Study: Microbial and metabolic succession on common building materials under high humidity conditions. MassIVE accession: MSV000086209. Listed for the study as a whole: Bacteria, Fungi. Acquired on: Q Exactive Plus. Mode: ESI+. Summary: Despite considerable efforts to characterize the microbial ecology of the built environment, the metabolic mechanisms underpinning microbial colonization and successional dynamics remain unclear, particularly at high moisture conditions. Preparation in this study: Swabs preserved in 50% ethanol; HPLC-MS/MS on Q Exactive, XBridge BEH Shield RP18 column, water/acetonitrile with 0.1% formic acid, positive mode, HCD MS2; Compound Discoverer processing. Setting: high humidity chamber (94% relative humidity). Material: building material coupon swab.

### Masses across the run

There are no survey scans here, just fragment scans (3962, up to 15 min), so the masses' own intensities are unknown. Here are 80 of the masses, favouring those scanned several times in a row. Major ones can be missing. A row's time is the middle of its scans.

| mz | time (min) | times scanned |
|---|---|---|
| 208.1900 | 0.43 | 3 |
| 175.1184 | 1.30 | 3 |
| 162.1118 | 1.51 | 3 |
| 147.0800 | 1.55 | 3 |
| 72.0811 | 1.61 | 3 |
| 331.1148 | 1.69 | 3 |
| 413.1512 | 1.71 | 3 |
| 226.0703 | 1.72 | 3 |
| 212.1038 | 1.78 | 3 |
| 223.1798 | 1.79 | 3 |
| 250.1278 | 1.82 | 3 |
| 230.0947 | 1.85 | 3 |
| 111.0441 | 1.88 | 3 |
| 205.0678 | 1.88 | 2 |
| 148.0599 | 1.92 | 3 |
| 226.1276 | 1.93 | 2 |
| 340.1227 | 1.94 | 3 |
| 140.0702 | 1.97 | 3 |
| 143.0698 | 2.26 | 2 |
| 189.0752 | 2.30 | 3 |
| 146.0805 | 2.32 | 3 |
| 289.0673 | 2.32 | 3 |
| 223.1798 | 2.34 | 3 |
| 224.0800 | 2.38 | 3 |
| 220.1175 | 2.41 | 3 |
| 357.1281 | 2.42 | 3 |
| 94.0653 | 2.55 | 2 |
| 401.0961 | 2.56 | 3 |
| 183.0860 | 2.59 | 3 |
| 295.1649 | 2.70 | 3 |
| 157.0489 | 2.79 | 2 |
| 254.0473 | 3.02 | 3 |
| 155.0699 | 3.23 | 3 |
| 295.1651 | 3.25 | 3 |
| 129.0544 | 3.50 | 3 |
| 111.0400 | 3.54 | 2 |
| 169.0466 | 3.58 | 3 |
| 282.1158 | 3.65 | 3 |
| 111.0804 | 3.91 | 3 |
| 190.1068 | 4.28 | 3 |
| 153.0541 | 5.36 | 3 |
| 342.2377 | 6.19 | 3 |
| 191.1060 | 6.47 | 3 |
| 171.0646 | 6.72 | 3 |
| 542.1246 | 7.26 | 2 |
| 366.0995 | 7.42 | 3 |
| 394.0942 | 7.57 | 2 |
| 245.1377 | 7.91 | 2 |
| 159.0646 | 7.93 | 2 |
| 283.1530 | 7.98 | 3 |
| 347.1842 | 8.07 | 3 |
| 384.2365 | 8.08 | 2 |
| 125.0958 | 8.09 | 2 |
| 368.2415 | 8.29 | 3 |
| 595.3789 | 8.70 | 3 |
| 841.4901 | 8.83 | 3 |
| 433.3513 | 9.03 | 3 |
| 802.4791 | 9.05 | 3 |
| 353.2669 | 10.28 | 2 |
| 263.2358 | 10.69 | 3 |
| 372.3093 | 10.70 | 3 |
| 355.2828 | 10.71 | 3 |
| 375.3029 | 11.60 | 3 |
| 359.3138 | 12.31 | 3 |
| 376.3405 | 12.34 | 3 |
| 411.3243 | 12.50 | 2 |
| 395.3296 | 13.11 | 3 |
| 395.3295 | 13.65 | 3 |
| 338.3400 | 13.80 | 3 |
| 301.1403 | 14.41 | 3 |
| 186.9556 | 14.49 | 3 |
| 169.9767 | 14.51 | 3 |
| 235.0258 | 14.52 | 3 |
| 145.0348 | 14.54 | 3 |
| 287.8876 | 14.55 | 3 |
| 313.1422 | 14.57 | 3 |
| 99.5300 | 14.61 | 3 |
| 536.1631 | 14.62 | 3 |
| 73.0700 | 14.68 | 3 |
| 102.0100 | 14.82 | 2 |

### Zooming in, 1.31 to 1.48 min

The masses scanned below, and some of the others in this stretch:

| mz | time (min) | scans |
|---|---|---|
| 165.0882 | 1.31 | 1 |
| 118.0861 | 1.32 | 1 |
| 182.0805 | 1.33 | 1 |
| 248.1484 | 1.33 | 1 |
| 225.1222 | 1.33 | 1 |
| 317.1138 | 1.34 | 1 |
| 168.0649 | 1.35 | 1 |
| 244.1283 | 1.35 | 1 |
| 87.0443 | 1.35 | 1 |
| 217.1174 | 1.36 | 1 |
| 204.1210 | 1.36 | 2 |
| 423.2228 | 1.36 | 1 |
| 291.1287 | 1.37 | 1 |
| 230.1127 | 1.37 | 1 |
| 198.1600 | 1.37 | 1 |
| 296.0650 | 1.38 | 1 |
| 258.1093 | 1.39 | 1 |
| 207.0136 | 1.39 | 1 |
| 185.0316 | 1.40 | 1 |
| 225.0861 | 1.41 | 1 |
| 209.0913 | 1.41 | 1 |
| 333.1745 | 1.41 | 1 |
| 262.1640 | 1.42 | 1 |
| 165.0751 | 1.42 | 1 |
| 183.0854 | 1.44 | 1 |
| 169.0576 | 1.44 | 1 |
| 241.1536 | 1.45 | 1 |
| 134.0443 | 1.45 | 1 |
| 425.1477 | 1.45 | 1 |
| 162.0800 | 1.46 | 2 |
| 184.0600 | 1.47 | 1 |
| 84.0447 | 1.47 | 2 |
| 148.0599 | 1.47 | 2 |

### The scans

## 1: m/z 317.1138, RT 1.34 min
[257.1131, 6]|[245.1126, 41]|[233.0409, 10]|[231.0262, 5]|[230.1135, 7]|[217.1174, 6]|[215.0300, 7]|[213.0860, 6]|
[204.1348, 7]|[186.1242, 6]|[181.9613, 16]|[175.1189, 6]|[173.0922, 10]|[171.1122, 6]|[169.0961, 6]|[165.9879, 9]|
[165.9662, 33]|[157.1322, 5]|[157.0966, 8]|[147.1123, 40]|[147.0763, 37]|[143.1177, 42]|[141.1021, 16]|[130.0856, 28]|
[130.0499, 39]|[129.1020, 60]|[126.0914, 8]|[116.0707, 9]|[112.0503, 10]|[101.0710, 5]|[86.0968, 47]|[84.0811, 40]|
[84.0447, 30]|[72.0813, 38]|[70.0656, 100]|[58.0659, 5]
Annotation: By mass alone: 147.1123 C6H15N2O2+, 147.0763 C5H11N2O3+, 130.0499 C5H8NO3+, 129.1020 C6H13N2O+, 126.0914 C7H12NO+, 116.0707 C5H10NO2+, 112.0503 C4H6N3O+, 101.0710 C4H9N2O+, 86.0968 C5H12N+, 84.0811 C5H10N+, 84.0447 C4H6NO+, 72.0813 C4H10N+, 70.0656 C4H8N+. Possible markers: 86.0968 (leucine or isoleucine immonium), 84.0811 (lysine or pipecolate immonium), 84.0447 (glutamate or glutamine fragment).

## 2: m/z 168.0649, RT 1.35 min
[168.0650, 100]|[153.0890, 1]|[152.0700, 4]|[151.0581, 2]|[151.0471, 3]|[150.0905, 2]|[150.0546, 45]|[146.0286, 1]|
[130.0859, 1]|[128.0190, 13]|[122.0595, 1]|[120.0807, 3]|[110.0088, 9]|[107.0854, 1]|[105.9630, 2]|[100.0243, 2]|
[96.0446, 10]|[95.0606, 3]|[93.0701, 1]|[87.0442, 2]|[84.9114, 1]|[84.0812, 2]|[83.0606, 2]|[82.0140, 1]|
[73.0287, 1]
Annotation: Tentative composition C8H10NO3+. Confidence 0.51.
Assigned peaks: 168.0650 C8H10NO3+ (precursor); 150.0546 C8H8NO2+; 96.0446 C5H6NO+; 84.0812 C5H10N+

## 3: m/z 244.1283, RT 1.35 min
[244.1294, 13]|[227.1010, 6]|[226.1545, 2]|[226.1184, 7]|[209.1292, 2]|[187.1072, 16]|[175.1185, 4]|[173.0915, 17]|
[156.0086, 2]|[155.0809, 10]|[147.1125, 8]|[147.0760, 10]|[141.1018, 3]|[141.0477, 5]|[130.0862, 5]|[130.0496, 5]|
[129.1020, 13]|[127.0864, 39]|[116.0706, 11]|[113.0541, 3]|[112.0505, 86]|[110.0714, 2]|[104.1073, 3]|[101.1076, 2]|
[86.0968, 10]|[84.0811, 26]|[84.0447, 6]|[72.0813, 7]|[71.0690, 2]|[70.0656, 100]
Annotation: Likely Pro-Gln, NC(=O)CCC(NC(=O)C1CCCN1)C(=O)O or a close isomer (C10H17N3O4, [M+H]+). Confidence 0.84.
Assigned peaks: 244.1294 C10H18N3O4+ (precursor); 226.1184 C10H16N3O3+; 187.1072 C8H15N2O3+; 173.0915 C7H13N2O3+; 155.0809 C7H11N2O2+; 147.1125 C6H15N2O2+; 147.0760 C5H11N2O3+; 130.0862 C6H12NO2+; 130.0496 C5H8NO3+; 129.1020 C6H13N2O+; 127.0864 C6H11N2O+; 116.0706 C5H10NO2+; 112.0505 C4H6N3O+; 86.0968 C5H12N+; 84.0811 C5H10N+; 84.0447 C4H6NO+; 72.0813 C4H10N+; 70.0656 C4H8N+

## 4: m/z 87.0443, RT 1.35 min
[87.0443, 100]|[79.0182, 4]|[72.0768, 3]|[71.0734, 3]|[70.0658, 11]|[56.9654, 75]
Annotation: No confident match or formula.

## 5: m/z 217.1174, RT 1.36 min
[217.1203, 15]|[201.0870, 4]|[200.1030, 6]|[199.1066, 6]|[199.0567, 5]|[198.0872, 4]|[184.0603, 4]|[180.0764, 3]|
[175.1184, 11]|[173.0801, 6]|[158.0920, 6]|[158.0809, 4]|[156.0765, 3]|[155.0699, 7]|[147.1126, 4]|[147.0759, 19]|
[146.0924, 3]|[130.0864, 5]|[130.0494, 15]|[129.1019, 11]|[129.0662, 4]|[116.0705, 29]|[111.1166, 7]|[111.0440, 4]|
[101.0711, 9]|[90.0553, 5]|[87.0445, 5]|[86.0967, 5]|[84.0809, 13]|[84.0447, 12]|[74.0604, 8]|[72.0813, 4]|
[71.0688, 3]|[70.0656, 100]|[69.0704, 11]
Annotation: Composition C9H17N2O4+; not identified further. Confidence 1.00. Likely class: Carboxylic acids and derivatives.
Assigned peaks: 217.1203 C9H17N2O4+ (precursor); 199.1066 C9H15N2O3+; 173.0801 C8H13O4+; 155.0699 C8H11O3+; 147.1126 C6H15N2O2+; 147.0759 C5H11N2O3+; 130.0864 C6H12NO2+; 130.0494 C5H8NO3+; 129.1019 C6H13N2O+; 129.0662 C5H9N2O2+; 116.0705 C5H10NO2+; 111.1166 C8H15+; 101.0711 C4H9N2O+; 90.0553 C3H8NO2+; 87.0445 C4H7O2+; 86.0967 C5H12N+; 84.0809 C5H10N+; 84.0447 C4H6NO+; 74.0604 C3H8NO+; 72.0813 C4H10N+; 70.0656 C4H8N+; 69.0704 C5H9+

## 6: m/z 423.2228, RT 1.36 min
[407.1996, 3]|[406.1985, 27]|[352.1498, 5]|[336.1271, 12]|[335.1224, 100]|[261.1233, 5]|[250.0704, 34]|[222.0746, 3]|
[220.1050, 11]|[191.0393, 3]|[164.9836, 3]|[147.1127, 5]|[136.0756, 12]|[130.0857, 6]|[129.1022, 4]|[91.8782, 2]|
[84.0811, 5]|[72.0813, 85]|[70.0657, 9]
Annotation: Likely formula C20H30N4O6 ([M+H]+, ion C20H31N4O6+). Confidence 0.84. Likely class: Carboxylic acids and derivatives.
Candidates for C20H30N4O6 [M+H]+, with the chance of each: TMC-52A, NCCCCNCCCNC(=O)C(Cc1ccc(O)cc1)NC(=O)C1OC1C(=O)O (0.13); NCCCCN(CCCN)C(=O)C(Cc1ccc(O)cc1)NC(=O)C1OC1C(=O)O (0.11); TMC-52B, NCCCNCCCCNC(=O)C(Cc1ccc(O)cc1)NC(=O)C1OC1C(=O)O (0.08); none of these (0.68)
Assigned peaks: 406.1985 C20H28N3O6+; 352.1498 C16H22N3O6+; 335.1224 C16H19N2O6+; 261.1233 C14H17N2O3+; 250.0704 C12H12NO5+; 147.1127 C6H15N2O2+; 136.0756 C8H10NO+; 130.0857 C6H12NO2+; 84.0811 C5H10N+; 72.0813 C4H10N+; 70.0657 C4H8N+

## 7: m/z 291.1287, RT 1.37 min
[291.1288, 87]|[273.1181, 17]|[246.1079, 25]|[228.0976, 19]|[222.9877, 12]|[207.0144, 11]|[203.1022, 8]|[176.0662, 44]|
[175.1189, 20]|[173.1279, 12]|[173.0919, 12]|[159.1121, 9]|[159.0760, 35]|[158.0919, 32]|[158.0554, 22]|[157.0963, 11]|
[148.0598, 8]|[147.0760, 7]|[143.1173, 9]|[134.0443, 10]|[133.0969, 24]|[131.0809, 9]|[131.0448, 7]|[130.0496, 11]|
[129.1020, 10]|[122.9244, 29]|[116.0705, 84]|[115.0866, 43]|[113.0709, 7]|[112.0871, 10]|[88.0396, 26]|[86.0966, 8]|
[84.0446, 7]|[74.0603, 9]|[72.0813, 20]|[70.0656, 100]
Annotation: Argininosuccinic acid, N=C(NCCCC(N)C(=O)O)NC(CC(=O)O)C(=O)O; C10H18N4O6, [M+H]+. No standard was run. Confidence 0.95.
Candidates for C10H18N4O6 [M+H]+, with the chance of each: Argininosuccinic acid, N=C(NCCCC(N)C(=O)O)NC(CC(=O)O)C(=O)O (0.95); none of these (0.05)
Assigned peaks: 291.1288 C10H19N4O6+ (precursor); 273.1181 C10H17N4O5+; 246.1079 C9H16N3O5+; 228.0976 C9H14N3O4+; 203.1022 C8H15N2O4+; 176.0662 C5H10N3O4+ from *NC(=N)NC(CC(=O)O)C(=O)O; 175.1189 C6H15N4O2+ from *NC(=N)NCCCC(N)C(=O)O; 173.1279 C8H17N2O2+; 173.0919 C7H13N2O3+; 159.1121 C7H15N2O2+; 159.0760 C6H11N2O3+; 158.0919 C6H12N3O2+ from *C(=N)NCCCC(N)C(=O)O; 158.0554 C5H8N3O3+; 157.0963 C7H13N2O2+; 148.0598 C5H10NO4+; 147.0760 C5H11N2O3+; 143.1173 C7H15N2O+; 134.0443 C4H8NO4+ from *NC(CC(=O)O)C(=O)O; 133.0969 C5H13N2O2+ from *NCCCC(N)C(=O)O; 131.0809 C5H11N2O2+ from *NCCCC(N)C(=O)O; 131.0448 C4H7N2O3+; 130.0496 C5H8NO3+; 129.1020 C6H13N2O+; 116.0705 C5H10NO2+ from *CCCC(N)C(=O)O; 115.0866 C5H11N2O+; 113.0709 C5H9N2O+; 112.0871 C5H10N3+; 88.0396 C3H6NO2+; 86.0966 C5H12N+; 84.0446 C4H6NO+; 74.0603 C3H8NO+; 72.0813 C4H10N+; 70.0656 C4H8N+

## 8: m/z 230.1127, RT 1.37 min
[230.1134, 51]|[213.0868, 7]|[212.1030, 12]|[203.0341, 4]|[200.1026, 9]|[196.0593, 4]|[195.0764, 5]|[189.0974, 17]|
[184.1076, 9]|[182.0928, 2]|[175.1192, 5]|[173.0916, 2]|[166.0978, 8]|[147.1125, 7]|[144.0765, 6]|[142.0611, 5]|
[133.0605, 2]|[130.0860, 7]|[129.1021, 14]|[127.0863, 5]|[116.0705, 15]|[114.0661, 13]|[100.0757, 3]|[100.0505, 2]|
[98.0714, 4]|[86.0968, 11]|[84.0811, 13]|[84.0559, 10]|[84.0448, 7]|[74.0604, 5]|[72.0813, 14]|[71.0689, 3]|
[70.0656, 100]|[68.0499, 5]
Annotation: Likely formula C9H15N3O4 ([M+H]+, ion C9H16N3O4+). Confidence 0.99.
Candidates for C9H15N3O4 [M+H]+, with the chance of each: prolylasparagine, NC(=O)CC(NC(=O)C1CCCN1)C(=O)O (0.16); asparagylproline, NC(=O)CC(N)C(=O)N1CCCC1C(=O)O (0.04); none of these (0.80)
Assigned peaks: 230.1134 C9H16N3O4+ (precursor); 213.0868 C9H13N2O4+; 212.1030 C9H14N3O3+; 200.1026 C8H14N3O3+; 195.0764 C9H11N2O3+; 184.1076 C8H14N3O2+; 166.0978 C8H12N3O+; 147.1125 C6H15N2O2+; 144.0765 C5H10N3O2+; 142.0611 C5H8N3O2+; 130.0860 C6H12NO2+; 129.1021 C6H13N2O+; 127.0863 C6H11N2O+; 116.0705 C5H10NO2+; 114.0661 C4H8N3O+; 98.0714 C4H8N3+; 86.0968 C5H12N+; 84.0811 C5H10N+; 84.0559 C3H6N3+; 84.0448 C4H6NO+; 74.0604 C3H8NO+; 72.0813 C4H10N+; 70.0656 C4H8N+; 68.0499 C4H6N+

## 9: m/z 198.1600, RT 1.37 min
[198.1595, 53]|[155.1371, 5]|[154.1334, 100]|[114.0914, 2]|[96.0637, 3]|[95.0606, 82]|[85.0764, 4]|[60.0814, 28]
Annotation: Tentative formulas, best first: C10H20N3O+, score 0.50. Under C10H20N3O+: assigned product ions: 154.1334 C8H16N3+, 95.0606 C5H7N2+, 60.0814 C3H10N+.

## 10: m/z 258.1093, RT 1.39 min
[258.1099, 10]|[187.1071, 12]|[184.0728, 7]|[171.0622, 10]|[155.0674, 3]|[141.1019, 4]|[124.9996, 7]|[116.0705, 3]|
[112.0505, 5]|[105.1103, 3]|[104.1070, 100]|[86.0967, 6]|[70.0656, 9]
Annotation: [M]+ of C8H21NO6P. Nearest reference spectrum Glycero-3-phosphocholine, C[N+](C)(C)CCOP(=O)(O)OCC(O)CO; the fit is partial, so an isomer is as likely.
Assigned peaks: 258.1099 C8H21NO6P+ (precursor); 184.0728 C5H15NO4P+; 124.9996 C2H6O4P+; 104.1070 C5H14NO+; 86.0967 C5H12N+

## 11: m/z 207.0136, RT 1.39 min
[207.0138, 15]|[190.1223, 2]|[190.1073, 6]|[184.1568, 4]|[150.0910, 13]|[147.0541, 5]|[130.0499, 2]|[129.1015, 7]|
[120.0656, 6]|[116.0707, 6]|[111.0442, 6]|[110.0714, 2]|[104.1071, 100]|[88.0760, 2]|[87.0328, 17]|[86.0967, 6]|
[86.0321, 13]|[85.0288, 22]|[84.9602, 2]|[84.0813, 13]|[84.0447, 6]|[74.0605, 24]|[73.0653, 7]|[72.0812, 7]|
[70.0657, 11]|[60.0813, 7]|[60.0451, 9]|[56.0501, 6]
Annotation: Composition C5H9KN2NaO3+; not identified further. This ion alone may not settle the call.

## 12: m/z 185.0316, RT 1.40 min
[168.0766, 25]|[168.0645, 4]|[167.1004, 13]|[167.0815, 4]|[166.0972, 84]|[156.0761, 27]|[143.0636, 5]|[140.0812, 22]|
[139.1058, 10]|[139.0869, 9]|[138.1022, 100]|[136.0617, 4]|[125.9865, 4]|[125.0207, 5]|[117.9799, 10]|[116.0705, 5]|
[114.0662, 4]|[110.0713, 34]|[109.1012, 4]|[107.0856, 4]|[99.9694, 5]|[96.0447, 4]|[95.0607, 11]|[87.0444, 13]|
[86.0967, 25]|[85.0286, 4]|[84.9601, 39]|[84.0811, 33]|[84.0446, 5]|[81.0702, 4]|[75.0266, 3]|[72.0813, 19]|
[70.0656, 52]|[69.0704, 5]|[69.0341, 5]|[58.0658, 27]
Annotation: Tentative composition C5H10KN2O3+. This ion alone may not settle the call. Much of the strong signal is not assigned to this ion.

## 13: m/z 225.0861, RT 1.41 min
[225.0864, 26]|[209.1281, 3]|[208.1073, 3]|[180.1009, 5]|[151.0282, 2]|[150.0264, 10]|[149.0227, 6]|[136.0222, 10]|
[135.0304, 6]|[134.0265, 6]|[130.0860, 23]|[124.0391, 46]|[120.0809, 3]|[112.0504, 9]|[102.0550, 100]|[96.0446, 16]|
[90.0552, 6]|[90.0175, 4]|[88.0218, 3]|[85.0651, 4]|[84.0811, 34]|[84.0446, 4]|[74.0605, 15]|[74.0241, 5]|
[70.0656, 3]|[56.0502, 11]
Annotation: Composition C10H13N2O4+; not identified further. Confidence 1.00. Likely class: Carboxylic acids and derivatives.
Assigned peaks: 225.0864 C10H13N2O4+ (precursor); 149.0227 C8H5O3+; 124.0391 C6H6NO2+; 102.0550 C4H8NO2+; 96.0446 C5H6NO+; 90.0552 C3H8NO2+; 85.0651 C5H9O+; 84.0811 C5H10N+; 84.0446 C4H6NO+; 74.0605 C3H8NO+; 74.0241 C2H4NO2+; 56.0502 C3H6N+

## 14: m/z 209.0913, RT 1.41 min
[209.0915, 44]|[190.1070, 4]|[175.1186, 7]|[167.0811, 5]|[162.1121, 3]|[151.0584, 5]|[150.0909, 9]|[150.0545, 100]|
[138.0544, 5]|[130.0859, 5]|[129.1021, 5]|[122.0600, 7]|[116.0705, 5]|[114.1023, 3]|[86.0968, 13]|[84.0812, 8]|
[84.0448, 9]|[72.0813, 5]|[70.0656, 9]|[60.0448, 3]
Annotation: Likely formula C10H12N2O3 ([M+H]+, ion C10H13N2O3+). Confidence 0.85.
Assigned peaks: 209.0915 C10H13N2O3+ (precursor); 167.0811 C8H11N2O2+; 150.0909 C9H12NO+; 150.0545 C8H8NO2+; 138.0544 C7H8NO2+; 122.0600 C7H8NO+; 116.0705 C5H10NO2+; 84.0812 C5H10N+; 84.0448 C4H6NO+; 72.0813 C4H10N+; 70.0656 C4H8N+

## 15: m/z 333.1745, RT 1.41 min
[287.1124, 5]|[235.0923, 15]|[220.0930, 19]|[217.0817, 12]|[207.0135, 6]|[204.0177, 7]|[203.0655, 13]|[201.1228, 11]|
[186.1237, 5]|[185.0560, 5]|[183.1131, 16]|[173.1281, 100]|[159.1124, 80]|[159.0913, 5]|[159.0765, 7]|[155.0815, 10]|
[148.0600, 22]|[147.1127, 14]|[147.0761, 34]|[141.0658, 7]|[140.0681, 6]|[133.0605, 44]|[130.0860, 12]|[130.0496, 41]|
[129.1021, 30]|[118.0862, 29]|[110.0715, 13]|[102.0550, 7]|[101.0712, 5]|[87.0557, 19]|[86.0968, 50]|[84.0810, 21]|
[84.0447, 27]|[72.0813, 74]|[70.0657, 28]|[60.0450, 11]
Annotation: Likely formula C13H24N4O6 ([M+H]+, ion C13H25N4O6+). Confidence 0.95.
Assigned peaks: 235.0923 C8H15N2O6+; 220.0930 C7H14N3O5+; 217.0817 C8H13N2O5+; 203.0655 C7H11N2O5+; 201.1228 C9H17N2O3+; 186.1237 C8H16N3O2+; 185.0560 C7H9N2O4+; 183.1131 C9H15N2O2+; 173.1281 C8H17N2O2+; 159.1124 C7H15N2O2+; 159.0913 C10H11N2+; 159.0765 C6H11N2O3+; 155.0815 C7H11N2O2+; 148.0600 C5H10NO4+; 147.1127 C6H15N2O2+; 147.0761 C5H11N2O3+; 141.0658 C6H9N2O2+; 133.0605 C4H9N2O3+; 130.0860 C6H12NO2+; 130.0496 C5H8NO3+; 129.1021 C6H13N2O+; 118.0862 C5H12NO2+; 110.0715 C5H8N3+; 102.0550 C4H8NO2+; 101.0712 C4H9N2O+; 87.0557 C3H7N2O+; 86.0968 C5H12N+; 84.0810 C5H10N+; 84.0447 C4H6NO+; 72.0813 C4H10N+; 70.0657 C4H8N+; 60.0450 C2H6NO+

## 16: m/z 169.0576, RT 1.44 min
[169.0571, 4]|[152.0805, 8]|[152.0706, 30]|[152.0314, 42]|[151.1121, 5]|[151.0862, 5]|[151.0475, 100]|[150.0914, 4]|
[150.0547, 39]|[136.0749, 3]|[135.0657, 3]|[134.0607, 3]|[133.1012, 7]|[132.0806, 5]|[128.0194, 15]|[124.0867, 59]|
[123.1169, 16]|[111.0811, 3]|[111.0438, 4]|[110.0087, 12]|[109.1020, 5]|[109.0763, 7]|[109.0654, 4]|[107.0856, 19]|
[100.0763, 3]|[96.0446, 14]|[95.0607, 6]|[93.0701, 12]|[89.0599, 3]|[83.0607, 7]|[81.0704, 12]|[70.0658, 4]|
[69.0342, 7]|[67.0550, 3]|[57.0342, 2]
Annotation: [M+Na]+ of C5H10N2O3; best candidate, uncertain: Glutamine, NC(=O)CCC(N)C(=O)O.

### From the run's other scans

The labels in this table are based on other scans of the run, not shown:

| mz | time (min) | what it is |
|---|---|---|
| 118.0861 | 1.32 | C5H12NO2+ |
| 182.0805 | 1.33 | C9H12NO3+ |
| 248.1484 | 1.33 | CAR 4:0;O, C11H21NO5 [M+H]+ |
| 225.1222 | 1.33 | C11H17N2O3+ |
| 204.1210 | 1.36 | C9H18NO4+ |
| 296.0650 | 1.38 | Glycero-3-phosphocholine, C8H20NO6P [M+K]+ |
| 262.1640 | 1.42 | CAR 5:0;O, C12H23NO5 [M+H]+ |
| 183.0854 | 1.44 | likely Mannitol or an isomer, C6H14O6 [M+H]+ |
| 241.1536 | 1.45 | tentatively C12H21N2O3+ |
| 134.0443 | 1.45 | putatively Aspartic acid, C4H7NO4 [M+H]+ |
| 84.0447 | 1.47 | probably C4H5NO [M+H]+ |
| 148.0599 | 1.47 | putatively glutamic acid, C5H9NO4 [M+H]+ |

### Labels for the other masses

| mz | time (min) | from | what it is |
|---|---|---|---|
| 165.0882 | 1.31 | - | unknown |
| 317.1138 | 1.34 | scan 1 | unknown |
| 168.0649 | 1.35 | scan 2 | tentatively C8H10NO3+ |
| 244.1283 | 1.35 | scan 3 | likely Pro-Gln or an isomer, C10H17N3O4 [M+H]+ |
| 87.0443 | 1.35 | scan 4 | unknown |
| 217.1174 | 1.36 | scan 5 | C9H17N2O4+ |
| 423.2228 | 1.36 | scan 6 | probably C20H30N4O6 [M+H]+ |
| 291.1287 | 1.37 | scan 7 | Argininosuccinic acid, C10H18N4O6 [M+H]+ |
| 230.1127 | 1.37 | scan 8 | probably C9H15N3O4 [M+H]+ |
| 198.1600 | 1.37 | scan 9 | unknown |
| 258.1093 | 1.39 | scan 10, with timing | tentatively Glycero-3-phosphocholine or an isomer, C8H21NO6P [M]+, though it may just be [M+H]+ of the molecule that gives 296.0650 (Glycero-3-phosphocholine) |
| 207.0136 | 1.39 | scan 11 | probably C5H9KN2NaO3+ |
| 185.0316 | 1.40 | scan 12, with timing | probably [M+K]+ of the molecule that gives 169.0576 (tentatively Glutamine) |
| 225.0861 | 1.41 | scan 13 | C10H13N2O4+ |
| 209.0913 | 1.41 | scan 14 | probably C10H12N2O3 [M+H]+ |
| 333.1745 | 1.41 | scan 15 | probably C13H24N4O6 [M+H]+ |
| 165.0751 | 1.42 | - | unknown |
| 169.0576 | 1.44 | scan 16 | tentatively Glutamine, C5H10N2O3 [M+Na]+ |
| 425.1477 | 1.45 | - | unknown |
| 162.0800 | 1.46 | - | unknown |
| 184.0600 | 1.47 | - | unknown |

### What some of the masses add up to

- At 1.44 min, 2 masses probably come from one molecule, tentatively Glutamine (C5H10N2O3): 169.0576 [M+Na]+ and 185.0316 [M+K]+.